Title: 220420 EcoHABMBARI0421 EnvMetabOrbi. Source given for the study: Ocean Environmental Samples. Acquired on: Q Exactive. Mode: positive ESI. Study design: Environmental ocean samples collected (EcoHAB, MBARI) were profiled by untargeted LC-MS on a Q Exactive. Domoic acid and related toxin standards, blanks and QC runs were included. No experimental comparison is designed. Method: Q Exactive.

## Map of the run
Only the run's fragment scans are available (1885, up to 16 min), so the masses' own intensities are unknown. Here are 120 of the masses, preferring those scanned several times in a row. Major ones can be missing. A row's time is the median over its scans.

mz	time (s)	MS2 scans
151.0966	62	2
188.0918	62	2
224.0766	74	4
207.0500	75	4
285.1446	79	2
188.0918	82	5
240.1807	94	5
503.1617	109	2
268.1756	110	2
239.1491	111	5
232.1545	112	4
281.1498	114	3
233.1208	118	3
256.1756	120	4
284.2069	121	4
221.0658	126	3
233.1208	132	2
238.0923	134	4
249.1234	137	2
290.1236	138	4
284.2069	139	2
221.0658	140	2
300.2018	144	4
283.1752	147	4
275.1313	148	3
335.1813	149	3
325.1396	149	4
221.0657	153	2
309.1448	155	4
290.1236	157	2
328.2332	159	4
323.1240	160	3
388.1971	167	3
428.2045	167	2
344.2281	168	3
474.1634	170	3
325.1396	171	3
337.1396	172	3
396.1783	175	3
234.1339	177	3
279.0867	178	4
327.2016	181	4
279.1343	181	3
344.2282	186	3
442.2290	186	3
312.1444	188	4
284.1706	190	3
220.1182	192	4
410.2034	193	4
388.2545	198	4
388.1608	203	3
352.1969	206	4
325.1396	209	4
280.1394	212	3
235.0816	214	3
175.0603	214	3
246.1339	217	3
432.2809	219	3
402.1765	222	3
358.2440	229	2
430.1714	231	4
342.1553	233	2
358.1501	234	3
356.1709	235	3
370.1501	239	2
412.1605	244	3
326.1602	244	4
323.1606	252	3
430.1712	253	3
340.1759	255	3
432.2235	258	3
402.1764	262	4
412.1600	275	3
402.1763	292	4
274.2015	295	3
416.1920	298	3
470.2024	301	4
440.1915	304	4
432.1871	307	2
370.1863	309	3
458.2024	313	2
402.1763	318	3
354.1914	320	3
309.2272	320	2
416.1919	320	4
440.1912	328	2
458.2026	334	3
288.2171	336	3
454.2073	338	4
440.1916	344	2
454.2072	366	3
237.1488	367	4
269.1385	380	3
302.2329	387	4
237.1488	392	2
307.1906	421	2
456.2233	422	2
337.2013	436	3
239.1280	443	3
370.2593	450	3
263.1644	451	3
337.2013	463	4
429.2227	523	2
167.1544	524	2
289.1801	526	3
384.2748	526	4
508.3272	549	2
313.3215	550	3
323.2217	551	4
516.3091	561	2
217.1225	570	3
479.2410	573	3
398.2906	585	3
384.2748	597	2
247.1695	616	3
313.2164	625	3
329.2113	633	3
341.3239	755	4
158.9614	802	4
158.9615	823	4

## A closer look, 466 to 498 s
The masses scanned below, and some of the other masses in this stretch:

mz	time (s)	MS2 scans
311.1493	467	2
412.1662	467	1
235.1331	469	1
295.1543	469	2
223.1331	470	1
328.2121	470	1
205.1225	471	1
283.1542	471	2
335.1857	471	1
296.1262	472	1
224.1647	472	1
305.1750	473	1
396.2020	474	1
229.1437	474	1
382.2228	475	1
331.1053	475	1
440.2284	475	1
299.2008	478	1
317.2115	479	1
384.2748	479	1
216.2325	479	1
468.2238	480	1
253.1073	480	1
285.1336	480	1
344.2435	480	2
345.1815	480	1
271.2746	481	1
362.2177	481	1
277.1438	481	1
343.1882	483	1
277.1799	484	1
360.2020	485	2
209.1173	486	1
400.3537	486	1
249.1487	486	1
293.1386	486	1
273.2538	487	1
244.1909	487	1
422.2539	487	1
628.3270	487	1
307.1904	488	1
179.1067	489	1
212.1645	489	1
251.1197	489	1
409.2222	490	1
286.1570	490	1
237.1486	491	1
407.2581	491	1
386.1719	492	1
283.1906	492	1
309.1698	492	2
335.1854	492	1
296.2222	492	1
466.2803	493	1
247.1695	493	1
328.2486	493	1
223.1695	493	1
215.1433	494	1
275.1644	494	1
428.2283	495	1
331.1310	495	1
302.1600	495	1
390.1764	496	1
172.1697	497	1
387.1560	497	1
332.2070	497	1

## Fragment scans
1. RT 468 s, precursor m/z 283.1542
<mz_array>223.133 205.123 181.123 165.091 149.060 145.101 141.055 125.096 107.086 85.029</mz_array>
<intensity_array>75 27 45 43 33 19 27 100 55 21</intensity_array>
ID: The ion is C15H23O5+.
Fragment ions:
223.133 = C13H19O3+
205.123 = C13H17O2+
181.123 = C11H17O2+
165.091 = C10H13O2+
149.060 = C9H9O2+
145.101 = C11H13+
141.055 = C7H9O3+
125.096 = C8H13O+
107.086 = C8H11+
85.029 = C4H5O2+

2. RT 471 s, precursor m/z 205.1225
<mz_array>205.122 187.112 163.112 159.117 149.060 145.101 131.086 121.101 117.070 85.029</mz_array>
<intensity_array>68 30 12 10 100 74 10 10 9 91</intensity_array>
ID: The ion is C13H17O2+.
Fragment ions:
205.122 = C13H17O2+ (precursor)
187.112 = C13H15O+
163.112 = C11H15O+
159.117 = C12H15+
149.060 = C9H9O2+
145.101 = C11H13+
131.086 = C10H11+
121.101 = C9H13+
117.070 = C9H9+
85.029 = C4H5O2+

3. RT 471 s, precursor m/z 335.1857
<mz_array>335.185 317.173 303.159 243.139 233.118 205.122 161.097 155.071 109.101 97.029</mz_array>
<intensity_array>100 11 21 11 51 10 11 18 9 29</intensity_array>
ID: The ion is C19H27O5+.
Fragment ions:
335.185 = C19H27O5+ (precursor)
303.159 = C18H23O4+
243.139 = C16H19O2+
233.118 = C14H17O3+
205.122 = C13H17O2+
161.097 = C11H13O+
155.071 = C8H11O3+
109.101 = C8H13+
97.029 = C5H5O2+

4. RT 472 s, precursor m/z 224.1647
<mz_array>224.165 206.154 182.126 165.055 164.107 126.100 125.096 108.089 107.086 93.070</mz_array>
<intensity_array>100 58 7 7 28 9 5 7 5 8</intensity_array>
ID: Likely formula C13H21NO2 ([M+H]+, ion C13H22NO2+).
Fragment ions:
224.165 = C13H22NO2+ (precursor)
206.154 = C13H20NO+
164.107 = C10H14NO+
125.096 = C8H13O+
107.086 = C8H11+
93.070 = C7H9+

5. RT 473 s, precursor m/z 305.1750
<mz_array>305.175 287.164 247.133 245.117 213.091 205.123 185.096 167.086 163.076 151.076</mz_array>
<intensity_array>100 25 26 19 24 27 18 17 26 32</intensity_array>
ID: The ion is C18H25O4+.
Fragment ions:
305.175 = C18H25O4+ (precursor)
287.164 = C18H23O3+
247.133 = C15H19O3+
245.117 = C15H17O3+
205.123 = C13H17O2+
185.096 = C13H13O+
167.086 = C13H11+
163.076 = C10H11O2+
151.076 = C9H11O2+

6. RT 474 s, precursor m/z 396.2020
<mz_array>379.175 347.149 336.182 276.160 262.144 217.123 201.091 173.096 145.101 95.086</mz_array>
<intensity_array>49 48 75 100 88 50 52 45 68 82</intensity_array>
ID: The ion is C20H30NO7+. Class: Carboxylic acids and derivatives.
Fragment ions:
379.175 = C20H27O7+
347.149 = C19H23O6+
276.160 = C16H22NO3+
262.144 = C15H20NO3+
217.123 = C14H17O2+
201.091 = C13H13O2+
173.096 = C12H13O+
145.101 = C11H13+
95.086 = C7H11+

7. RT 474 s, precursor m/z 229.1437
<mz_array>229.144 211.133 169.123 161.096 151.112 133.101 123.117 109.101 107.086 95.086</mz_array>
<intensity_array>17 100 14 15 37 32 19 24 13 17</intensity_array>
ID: Likely formula C12H20O4 ([M+H]+, ion C12H21O4+).
Fragment ions:
229.144 = C12H21O4+ (precursor)
211.133 = C12H19O3+
169.123 = C10H17O2+
161.096 = C11H13O+
151.112 = C10H15O+
133.101 = C10H13+
123.117 = C9H15+
109.101 = C8H13+
107.086 = C8H11+
95.086 = C7H11+

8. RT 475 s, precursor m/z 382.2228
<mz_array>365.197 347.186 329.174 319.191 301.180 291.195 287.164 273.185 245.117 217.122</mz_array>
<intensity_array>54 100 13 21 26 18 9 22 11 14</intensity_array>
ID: Likely formula C20H28O6 ([M+NH4]+, ion C20H32NO6+).
Fragment ions:
365.197 = C20H29O6+
347.186 = C20H27O5+
329.174 = C20H25O4+
319.191 = C19H27O4+
301.180 = C19H25O3+
291.195 = C18H27O3+
287.164 = C18H23O3+
273.185 = C18H25O2+
217.122 = C14H17O2+

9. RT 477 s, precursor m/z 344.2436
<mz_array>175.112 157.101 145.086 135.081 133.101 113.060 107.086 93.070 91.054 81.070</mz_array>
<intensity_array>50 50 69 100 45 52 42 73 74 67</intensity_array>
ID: The ion is C18H34NO5+.
Fragment ions:
175.112 = C12H15O+
157.101 = C12H13+
145.086 = C7H13O3+
135.081 = C9H11O+
133.101 = C10H13+
113.060 = C6H9O2+
107.086 = C8H11+
93.070 = C7H9+
91.054 = C7H7+
81.070 = C6H9+

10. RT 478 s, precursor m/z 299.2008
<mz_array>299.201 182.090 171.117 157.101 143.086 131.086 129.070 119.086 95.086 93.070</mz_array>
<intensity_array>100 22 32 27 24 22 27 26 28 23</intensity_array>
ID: The ion is C20H27O2+.
Fragment ions:
299.201 = C20H27O2+ (precursor)
171.117 = C13H15+
157.101 = C12H13+
143.086 = C11H11+
131.086 = C10H11+
129.070 = C10H9+
119.086 = C9H11+
95.086 = C7H11+
93.070 = C7H9+

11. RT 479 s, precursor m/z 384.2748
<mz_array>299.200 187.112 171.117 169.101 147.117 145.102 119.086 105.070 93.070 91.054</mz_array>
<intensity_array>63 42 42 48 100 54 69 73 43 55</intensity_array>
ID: Likely formula C21H34O5 ([M+NH4]+, ion C21H38NO5+).
Fragment ions:
299.200 = C20H27O2+
187.112 = C13H15O+
171.117 = C13H15+
169.101 = C13H13+
147.117 = C11H15+
145.102 = C11H13+
119.086 = C9H11+
105.070 = C8H9+
93.070 = C7H9+
91.054 = C7H7+

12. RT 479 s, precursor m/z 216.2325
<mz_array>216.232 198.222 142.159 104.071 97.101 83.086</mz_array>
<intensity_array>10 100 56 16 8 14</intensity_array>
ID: Likely formula C13H29NO ([M+H]+, ion C13H30NO+).
Fragment ions:
216.232 = C13H30NO+ (precursor)
198.222 = C13H28N+
142.159 = C9H20N+
97.101 = C7H13+
83.086 = C6H11+

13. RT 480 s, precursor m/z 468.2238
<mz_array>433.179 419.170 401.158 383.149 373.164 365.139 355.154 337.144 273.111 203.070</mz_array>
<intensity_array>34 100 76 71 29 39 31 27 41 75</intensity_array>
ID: Likely formula C23H30O9 ([M+NH4]+, ion C23H34NO9+).
Fragment ions:
419.170 = C22H27O8+
383.149 = C22H23O6+
373.164 = C21H25O6+
365.139 = C22H21O5+
355.154 = C21H23O5+
337.144 = C21H21O4+
203.070 = C12H11O3+

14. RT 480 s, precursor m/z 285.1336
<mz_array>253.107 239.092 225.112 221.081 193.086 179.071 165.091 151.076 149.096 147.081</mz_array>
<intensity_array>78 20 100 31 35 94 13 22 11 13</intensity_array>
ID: The ion is C14H21O6+.
Fragment ions:
253.107 = C13H17O5+
239.092 = C12H15O5+
225.112 = C12H17O4+
221.081 = C12H13O4+
193.086 = C11H13O3+
179.071 = C10H11O3+
165.091 = C10H13O2+
151.076 = C9H11O2+
149.096 = C10H13O+
147.081 = C10H11O+

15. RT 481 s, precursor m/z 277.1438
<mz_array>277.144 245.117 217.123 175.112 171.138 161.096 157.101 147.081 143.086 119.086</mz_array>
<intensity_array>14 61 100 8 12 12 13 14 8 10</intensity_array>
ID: The ion is C16H21O4+.
Fragment ions:
277.144 = C16H21O4+ (precursor)
245.117 = C15H17O3+
217.123 = C14H17O2+
175.112 = C12H15O+
161.096 = C11H13O+
157.101 = C12H13+
147.081 = C10H11O+
143.086 = C11H11+
119.086 = C9H11+

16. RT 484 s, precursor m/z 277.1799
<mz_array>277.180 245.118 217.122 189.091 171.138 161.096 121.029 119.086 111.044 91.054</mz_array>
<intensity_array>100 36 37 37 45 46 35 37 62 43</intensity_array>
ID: The ion is C17H25O3+.
Fragment ions:
277.180 = C17H25O3+ (precursor)
217.122 = C14H17O2+
189.091 = C12H13O2+
171.138 = C10H19O2+
161.096 = C11H13O+
121.029 = C7H5O2+
119.086 = C9H11+
111.044 = C6H7O2+
91.054 = C7H7+

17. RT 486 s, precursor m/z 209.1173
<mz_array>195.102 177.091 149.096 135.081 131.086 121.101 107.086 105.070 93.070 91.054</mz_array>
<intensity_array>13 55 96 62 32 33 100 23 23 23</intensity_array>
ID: The ion is C12H17O3+.
Fragment ions:
195.102 = C11H15O3+
177.091 = C11H13O2+
149.096 = C10H13O+
135.081 = C9H11O+
131.086 = C10H11+
121.101 = C9H13+
107.086 = C8H11+
105.070 = C8H9+
93.070 = C7H9+
91.054 = C7H7+

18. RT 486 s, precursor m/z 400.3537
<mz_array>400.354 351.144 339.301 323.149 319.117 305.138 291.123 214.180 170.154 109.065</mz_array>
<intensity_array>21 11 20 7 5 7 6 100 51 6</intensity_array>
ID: Likely formula C22H45N3O3 ([M+H]+, ion C22H46N3O3+).
Fragment ions:
400.354 = C22H46N3O3+ (precursor)
339.301 = C20H39N2O2+
214.180 = C12H24NO2+
170.154 = C10H20NO+
109.065 = C7H9O+
Chance of each structure for C22H45N3O3 [M+H]+:
CCCCCCCC(=O)NCCN(CCO)CCNC(=O)CCCCCCC: 10%
not listed: 90%

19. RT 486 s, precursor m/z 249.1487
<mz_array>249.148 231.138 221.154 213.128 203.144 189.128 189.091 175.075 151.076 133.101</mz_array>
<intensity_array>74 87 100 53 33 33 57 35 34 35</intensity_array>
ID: The ion is C15H21O3+.
Fragment ions:
249.148 = C15H21O3+ (precursor)
231.138 = C15H19O2+
221.154 = C14H21O2+
213.128 = C15H17O+
203.144 = C14H19O+
189.128 = C13H17O+
189.091 = C12H13O2+
175.075 = C11H11O2+
151.076 = C9H11O2+
133.101 = C10H13+

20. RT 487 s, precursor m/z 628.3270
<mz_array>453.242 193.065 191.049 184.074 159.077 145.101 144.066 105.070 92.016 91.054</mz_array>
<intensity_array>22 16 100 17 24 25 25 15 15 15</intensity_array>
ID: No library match. Tentative formulas, best first: C30H50N3O9S+, score 0.47. By mass alone: 159.077 C6H11N2O3+, 145.101 C11H13+, 144.066 C6H10NO3+, 105.070 C8H9+, 91.054 C7H7+. Often a marker: 91.054 (benzyl or tropylium); isomers are possible.

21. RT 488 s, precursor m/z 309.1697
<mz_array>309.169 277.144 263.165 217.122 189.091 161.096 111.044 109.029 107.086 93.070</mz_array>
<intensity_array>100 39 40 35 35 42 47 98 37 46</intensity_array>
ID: The ion is C17H25O5+.
Fragment ions:
309.169 = C17H25O5+ (precursor)
277.144 = C16H21O4+
263.165 = C16H23O3+
217.122 = C14H17O2+
189.091 = C12H13O2+
161.096 = C11H13O+
111.044 = C6H7O2+
109.029 = C6H5O2+
107.086 = C8H11+
93.070 = C7H9+

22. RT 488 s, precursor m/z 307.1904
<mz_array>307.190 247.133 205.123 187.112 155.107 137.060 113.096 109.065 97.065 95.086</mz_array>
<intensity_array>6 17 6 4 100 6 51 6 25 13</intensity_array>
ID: The ion is C18H27O4+.
Fragment ions:
307.190 = C18H27O4+ (precursor)
247.133 = C15H19O3+
205.123 = C13H17O2+
187.112 = C13H15O+
155.107 = C9H15O2+
137.060 = C8H9O2+
113.096 = C7H13O+
109.065 = C7H9O+
97.065 = C6H9O+
95.086 = C7H11+

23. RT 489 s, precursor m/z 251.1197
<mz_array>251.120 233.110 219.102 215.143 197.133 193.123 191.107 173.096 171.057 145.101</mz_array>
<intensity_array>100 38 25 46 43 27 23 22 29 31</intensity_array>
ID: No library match. Tentative formulas, best first: C15H20ClO+, score 0.23. Mass differences fit H2O to 233.110, HCl to 215.143. By mass alone: 145.101 C11H13+.

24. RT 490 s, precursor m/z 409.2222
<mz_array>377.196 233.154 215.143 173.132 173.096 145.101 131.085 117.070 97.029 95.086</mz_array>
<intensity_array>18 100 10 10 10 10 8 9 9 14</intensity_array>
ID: Likely formula C22H32O7 ([M+H]+, ion C22H33O7+).
Fragment ions:
377.196 = C21H29O6+
233.154 = C15H21O2+
215.143 = C15H19O+
173.132 = C13H17+
173.096 = C12H13O+
145.101 = C11H13+
131.085 = C10H11+
117.070 = C9H9+
97.029 = C5H5O2+
95.086 = C7H11+

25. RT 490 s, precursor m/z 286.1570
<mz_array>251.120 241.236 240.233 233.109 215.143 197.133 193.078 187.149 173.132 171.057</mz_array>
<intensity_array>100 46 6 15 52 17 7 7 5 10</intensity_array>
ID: Tentative composition C15H25ClNO2+.
Fragment ions:
251.120 = C15H20ClO+
233.109 = C15H18Cl+
193.078 = C12H14Cl+
187.149 = C14H19+
173.132 = C13H17+
171.057 = C9H12ClO+

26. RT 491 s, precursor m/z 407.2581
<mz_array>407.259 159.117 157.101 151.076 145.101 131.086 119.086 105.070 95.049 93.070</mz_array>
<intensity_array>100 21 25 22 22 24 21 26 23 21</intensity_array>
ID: Tentative composition C27H35O3+.
Fragment ions:
407.259 = C27H35O3+ (precursor)
159.117 = C12H15+
157.101 = C12H13+
151.076 = C9H11O2+
145.101 = C11H13+
131.086 = C10H11+
119.086 = C9H11+
105.070 = C8H9+
95.049 = C6H7O+
93.070 = C7H9+

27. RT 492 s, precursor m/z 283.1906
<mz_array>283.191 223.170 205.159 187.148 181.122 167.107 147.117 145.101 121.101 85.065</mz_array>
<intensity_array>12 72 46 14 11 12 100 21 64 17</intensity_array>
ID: The ion is C16H27O4+.
Fragment ions:
283.191 = C16H27O4+ (precursor)
223.170 = C14H23O2+
205.159 = C14H21O+
187.148 = C14H19+
181.122 = C11H17O2+
167.107 = C10H15O2+
147.117 = C11H15+
145.101 = C11H13+
121.101 = C9H13+
85.065 = C5H9O+

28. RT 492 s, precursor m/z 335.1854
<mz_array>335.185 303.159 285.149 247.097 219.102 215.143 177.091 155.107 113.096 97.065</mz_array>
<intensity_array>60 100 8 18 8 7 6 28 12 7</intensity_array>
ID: The ion is C19H27O5+.
Fragment ions:
335.185 = C19H27O5+ (precursor)
303.159 = C18H23O4+
285.149 = C18H21O3+
247.097 = C14H15O4+
219.102 = C13H15O3+
215.143 = C15H19O+
177.091 = C11H13O2+
155.107 = C9H15O2+
113.096 = C7H13O+
97.065 = C6H9O+

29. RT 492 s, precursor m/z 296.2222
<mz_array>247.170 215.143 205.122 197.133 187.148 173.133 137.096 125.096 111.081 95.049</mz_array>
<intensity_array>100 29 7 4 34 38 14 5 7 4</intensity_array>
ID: Likely formula C17H26O3 ([M+NH4]+, ion C17H30NO3+).
Fragment ions:
247.170 = C16H23O2+
215.143 = C15H19O+
197.133 = C15H17+
187.148 = C14H19+
137.096 = C9H13O+
125.096 = C8H13O+
111.081 = C7H11O+
95.049 = C6H7O+

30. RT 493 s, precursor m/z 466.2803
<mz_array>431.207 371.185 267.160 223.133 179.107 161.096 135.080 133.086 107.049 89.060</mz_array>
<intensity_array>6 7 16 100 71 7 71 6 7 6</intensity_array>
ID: Likely formula C25H36O7 ([M+NH4]+, ion C25H40NO7+). Class: Benzene and substituted derivatives.
Fragment ions:
371.185 = C22H27O5+
267.160 = C15H23O4+
223.133 = C13H19O3+
179.107 = C11H15O2+
161.096 = C11H13O+
135.080 = C9H11O+
107.049 = C7H7O+
Chance of each structure for C25H36O7 [M+NH4]+:
CC(C)(c1ccc(OCCOCCO)cc1)c1ccc(OCCOCCOCCO)cc1 (in silico): 21%
not listed: 79%

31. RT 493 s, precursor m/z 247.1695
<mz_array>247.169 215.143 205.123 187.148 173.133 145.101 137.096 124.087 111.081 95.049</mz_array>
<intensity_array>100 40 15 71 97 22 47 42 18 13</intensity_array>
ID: The ion is C16H23O2+.
Fragment ions:
247.169 = C16H23O2+ (precursor)
215.143 = C15H19O+
205.123 = C13H17O2+
187.148 = C14H19+
173.133 = C13H17+
145.101 = C11H13+
137.096 = C9H13O+
111.081 = C7H11O+
95.049 = C6H7O+

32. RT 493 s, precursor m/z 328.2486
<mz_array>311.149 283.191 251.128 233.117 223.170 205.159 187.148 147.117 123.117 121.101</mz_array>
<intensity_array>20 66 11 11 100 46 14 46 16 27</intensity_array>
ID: Likely formula C18H30O4 ([M+NH4]+, ion C18H34NO4+).
Fragment ions:
283.191 = C16H27O4+
223.170 = C14H23O2+
147.117 = C11H15+
123.117 = C9H15+
121.101 = C9H13+

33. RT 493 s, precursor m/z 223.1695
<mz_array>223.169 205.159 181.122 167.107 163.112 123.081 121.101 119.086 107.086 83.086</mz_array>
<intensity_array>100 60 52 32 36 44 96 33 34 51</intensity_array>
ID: The ion is C14H23O2+.
Fragment ions:
223.169 = C14H23O2+ (precursor)
205.159 = C14H21O+
181.122 = C11H17O2+
167.107 = C10H15O2+
163.112 = C11H15O+
123.081 = C8H11O+
121.101 = C9H13+
119.086 = C9H11+
107.086 = C8H11+
83.086 = C6H11+

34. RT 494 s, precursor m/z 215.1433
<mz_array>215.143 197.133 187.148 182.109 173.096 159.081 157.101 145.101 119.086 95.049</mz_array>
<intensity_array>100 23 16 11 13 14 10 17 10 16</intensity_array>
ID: The ion is C15H19O+. Class: Prenol lipids.
Fragment ions:
215.143 = C15H19O+ (precursor)
197.133 = C15H17+
187.148 = C14H19+
182.109 = C14H14+•
173.096 = C12H13O+
159.081 = C11H11O+
157.101 = C12H13+
145.101 = C11H13+
119.086 = C9H11+
95.049 = C6H7O+

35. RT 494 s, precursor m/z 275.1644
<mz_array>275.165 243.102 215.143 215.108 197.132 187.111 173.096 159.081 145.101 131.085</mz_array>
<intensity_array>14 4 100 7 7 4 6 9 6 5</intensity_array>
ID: The ion is C17H23O3+.
Fragment ions:
275.165 = C17H23O3+ (precursor)
215.143 = C15H19O+
197.132 = C15H17+
187.111 = C13H15O+
173.096 = C12H13O+
159.081 = C11H11O+
145.101 = C11H13+
131.085 = C10H11+

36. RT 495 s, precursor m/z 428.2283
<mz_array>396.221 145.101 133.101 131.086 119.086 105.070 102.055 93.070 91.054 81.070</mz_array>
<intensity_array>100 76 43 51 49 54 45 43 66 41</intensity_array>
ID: The ion is C21H34NO8+.
Fragment ions:
145.101 = C11H13+
133.101 = C10H13+
131.086 = C10H11+
119.086 = C9H11+
105.070 = C8H9+
93.070 = C7H9+
91.054 = C7H7+
81.070 = C6H9+

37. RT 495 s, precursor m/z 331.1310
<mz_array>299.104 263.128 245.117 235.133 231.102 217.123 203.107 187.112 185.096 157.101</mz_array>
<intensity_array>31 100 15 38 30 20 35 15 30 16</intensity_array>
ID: Tentative composition C16H24ClO5+.
Fragment ions:
299.104 = C15H20ClO4+
263.128 = C15H19O4+
245.117 = C15H17O3+
235.133 = C14H19O3+
231.102 = C14H15O3+
217.123 = C14H17O2+
203.107 = C13H15O2+
187.112 = C13H15O+
185.096 = C13H13O+
157.101 = C12H13+

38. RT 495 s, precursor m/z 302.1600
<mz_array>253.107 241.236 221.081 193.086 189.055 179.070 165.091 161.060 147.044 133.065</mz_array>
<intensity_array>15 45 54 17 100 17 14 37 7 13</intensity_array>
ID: Likely formula C14H20O6 ([M+NH4]+, ion C14H24NO6+).
Fragment ions:
253.107 = C13H17O5+
221.081 = C12H13O4+
193.086 = C11H13O3+
189.055 = C11H9O3+
165.091 = C10H13O2+
161.060 = C10H9O2+
147.044 = C9H7O2+
133.065 = C9H9O+

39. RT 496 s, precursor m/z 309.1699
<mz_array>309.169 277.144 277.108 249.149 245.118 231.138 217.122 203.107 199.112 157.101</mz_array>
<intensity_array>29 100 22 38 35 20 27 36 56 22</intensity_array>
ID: The ion is C17H25O5+.
Fragment ions:
309.169 = C17H25O5+ (precursor)
277.144 = C16H21O4+
249.149 = C15H21O3+
245.118 = C15H17O3+
231.138 = C15H19O2+
217.122 = C14H17O2+
203.107 = C13H15O2+
199.112 = C14H15O+
157.101 = C12H13+

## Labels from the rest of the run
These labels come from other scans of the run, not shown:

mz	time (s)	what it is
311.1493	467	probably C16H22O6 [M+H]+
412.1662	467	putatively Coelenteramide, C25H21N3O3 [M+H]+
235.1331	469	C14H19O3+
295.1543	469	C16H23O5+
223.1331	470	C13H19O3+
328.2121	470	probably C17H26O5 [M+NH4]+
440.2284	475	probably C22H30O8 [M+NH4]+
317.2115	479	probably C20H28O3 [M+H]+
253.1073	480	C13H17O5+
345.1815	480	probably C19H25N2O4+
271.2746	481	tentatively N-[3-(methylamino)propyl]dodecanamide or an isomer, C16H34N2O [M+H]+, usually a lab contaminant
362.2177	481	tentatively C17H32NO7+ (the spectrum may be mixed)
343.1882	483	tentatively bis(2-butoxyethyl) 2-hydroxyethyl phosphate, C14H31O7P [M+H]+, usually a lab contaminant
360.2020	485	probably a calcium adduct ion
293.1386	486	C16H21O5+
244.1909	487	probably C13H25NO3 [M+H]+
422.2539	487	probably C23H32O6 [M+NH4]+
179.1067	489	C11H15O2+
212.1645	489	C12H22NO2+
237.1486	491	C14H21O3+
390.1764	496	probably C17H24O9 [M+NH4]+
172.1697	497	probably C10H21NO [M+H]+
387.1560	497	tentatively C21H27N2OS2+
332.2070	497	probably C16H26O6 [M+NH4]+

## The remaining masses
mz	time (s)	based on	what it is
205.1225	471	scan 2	C13H17O2+
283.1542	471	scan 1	C15H23O5+
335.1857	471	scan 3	C19H27O5+
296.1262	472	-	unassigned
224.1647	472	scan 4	probably C13H21NO2 [M+H]+
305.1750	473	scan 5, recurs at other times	C18H25O4+ (perhaps background, or a peak's tail)
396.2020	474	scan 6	C20H30NO7+
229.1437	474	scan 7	probably C12H20O4 [M+H]+
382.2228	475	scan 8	probably C20H28O6 [M+NH4]+
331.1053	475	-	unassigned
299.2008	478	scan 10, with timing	probably [M+H-H2O]+ of the molecule that gives 317.2115 (C20H28O3)
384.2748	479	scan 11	probably C21H34O5 [M+NH4]+
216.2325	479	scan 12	probably C13H29NO [M+H]+
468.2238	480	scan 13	probably C23H30O9 [M+NH4]+
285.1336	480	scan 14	C14H21O6+
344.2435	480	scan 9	C18H34NO5+
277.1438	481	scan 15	C16H21O4+
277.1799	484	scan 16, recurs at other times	C17H25O3+ (perhaps background, or a peak's tail)
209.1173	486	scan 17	C12H17O3+
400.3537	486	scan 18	probably C22H45N3O3 [M+H]+
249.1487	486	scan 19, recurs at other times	C15H21O3+ (perhaps background, or a peak's tail)
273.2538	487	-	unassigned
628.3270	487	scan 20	unassigned
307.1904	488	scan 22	C18H27O4+
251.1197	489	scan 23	unassigned
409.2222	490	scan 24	probably C22H32O7 [M+H]+
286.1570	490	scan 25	tentatively C15H25ClNO2+
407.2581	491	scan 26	tentatively C27H35O3+
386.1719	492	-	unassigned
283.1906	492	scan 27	C16H27O4+
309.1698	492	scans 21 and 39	C17H25O5+
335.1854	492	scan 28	C19H27O5+
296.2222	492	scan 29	probably C17H26O3 [M+NH4]+
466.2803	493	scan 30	probably C25H36O7 [M+NH4]+
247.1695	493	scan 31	C16H23O2+
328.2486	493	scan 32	probably C18H30O4 [M+NH4]+
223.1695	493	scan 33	C14H23O2+
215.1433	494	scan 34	C15H19O+
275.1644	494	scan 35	C17H23O3+
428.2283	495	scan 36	C21H34NO8+
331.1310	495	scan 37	tentatively C16H24ClO5+
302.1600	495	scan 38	probably C14H20O6 [M+NH4]+

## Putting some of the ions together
- At 479 s, 2 masses probably come from one molecule, C20H28O3: 317.2115 [M+H]+ and 299.2008 [M+H-H2O]+.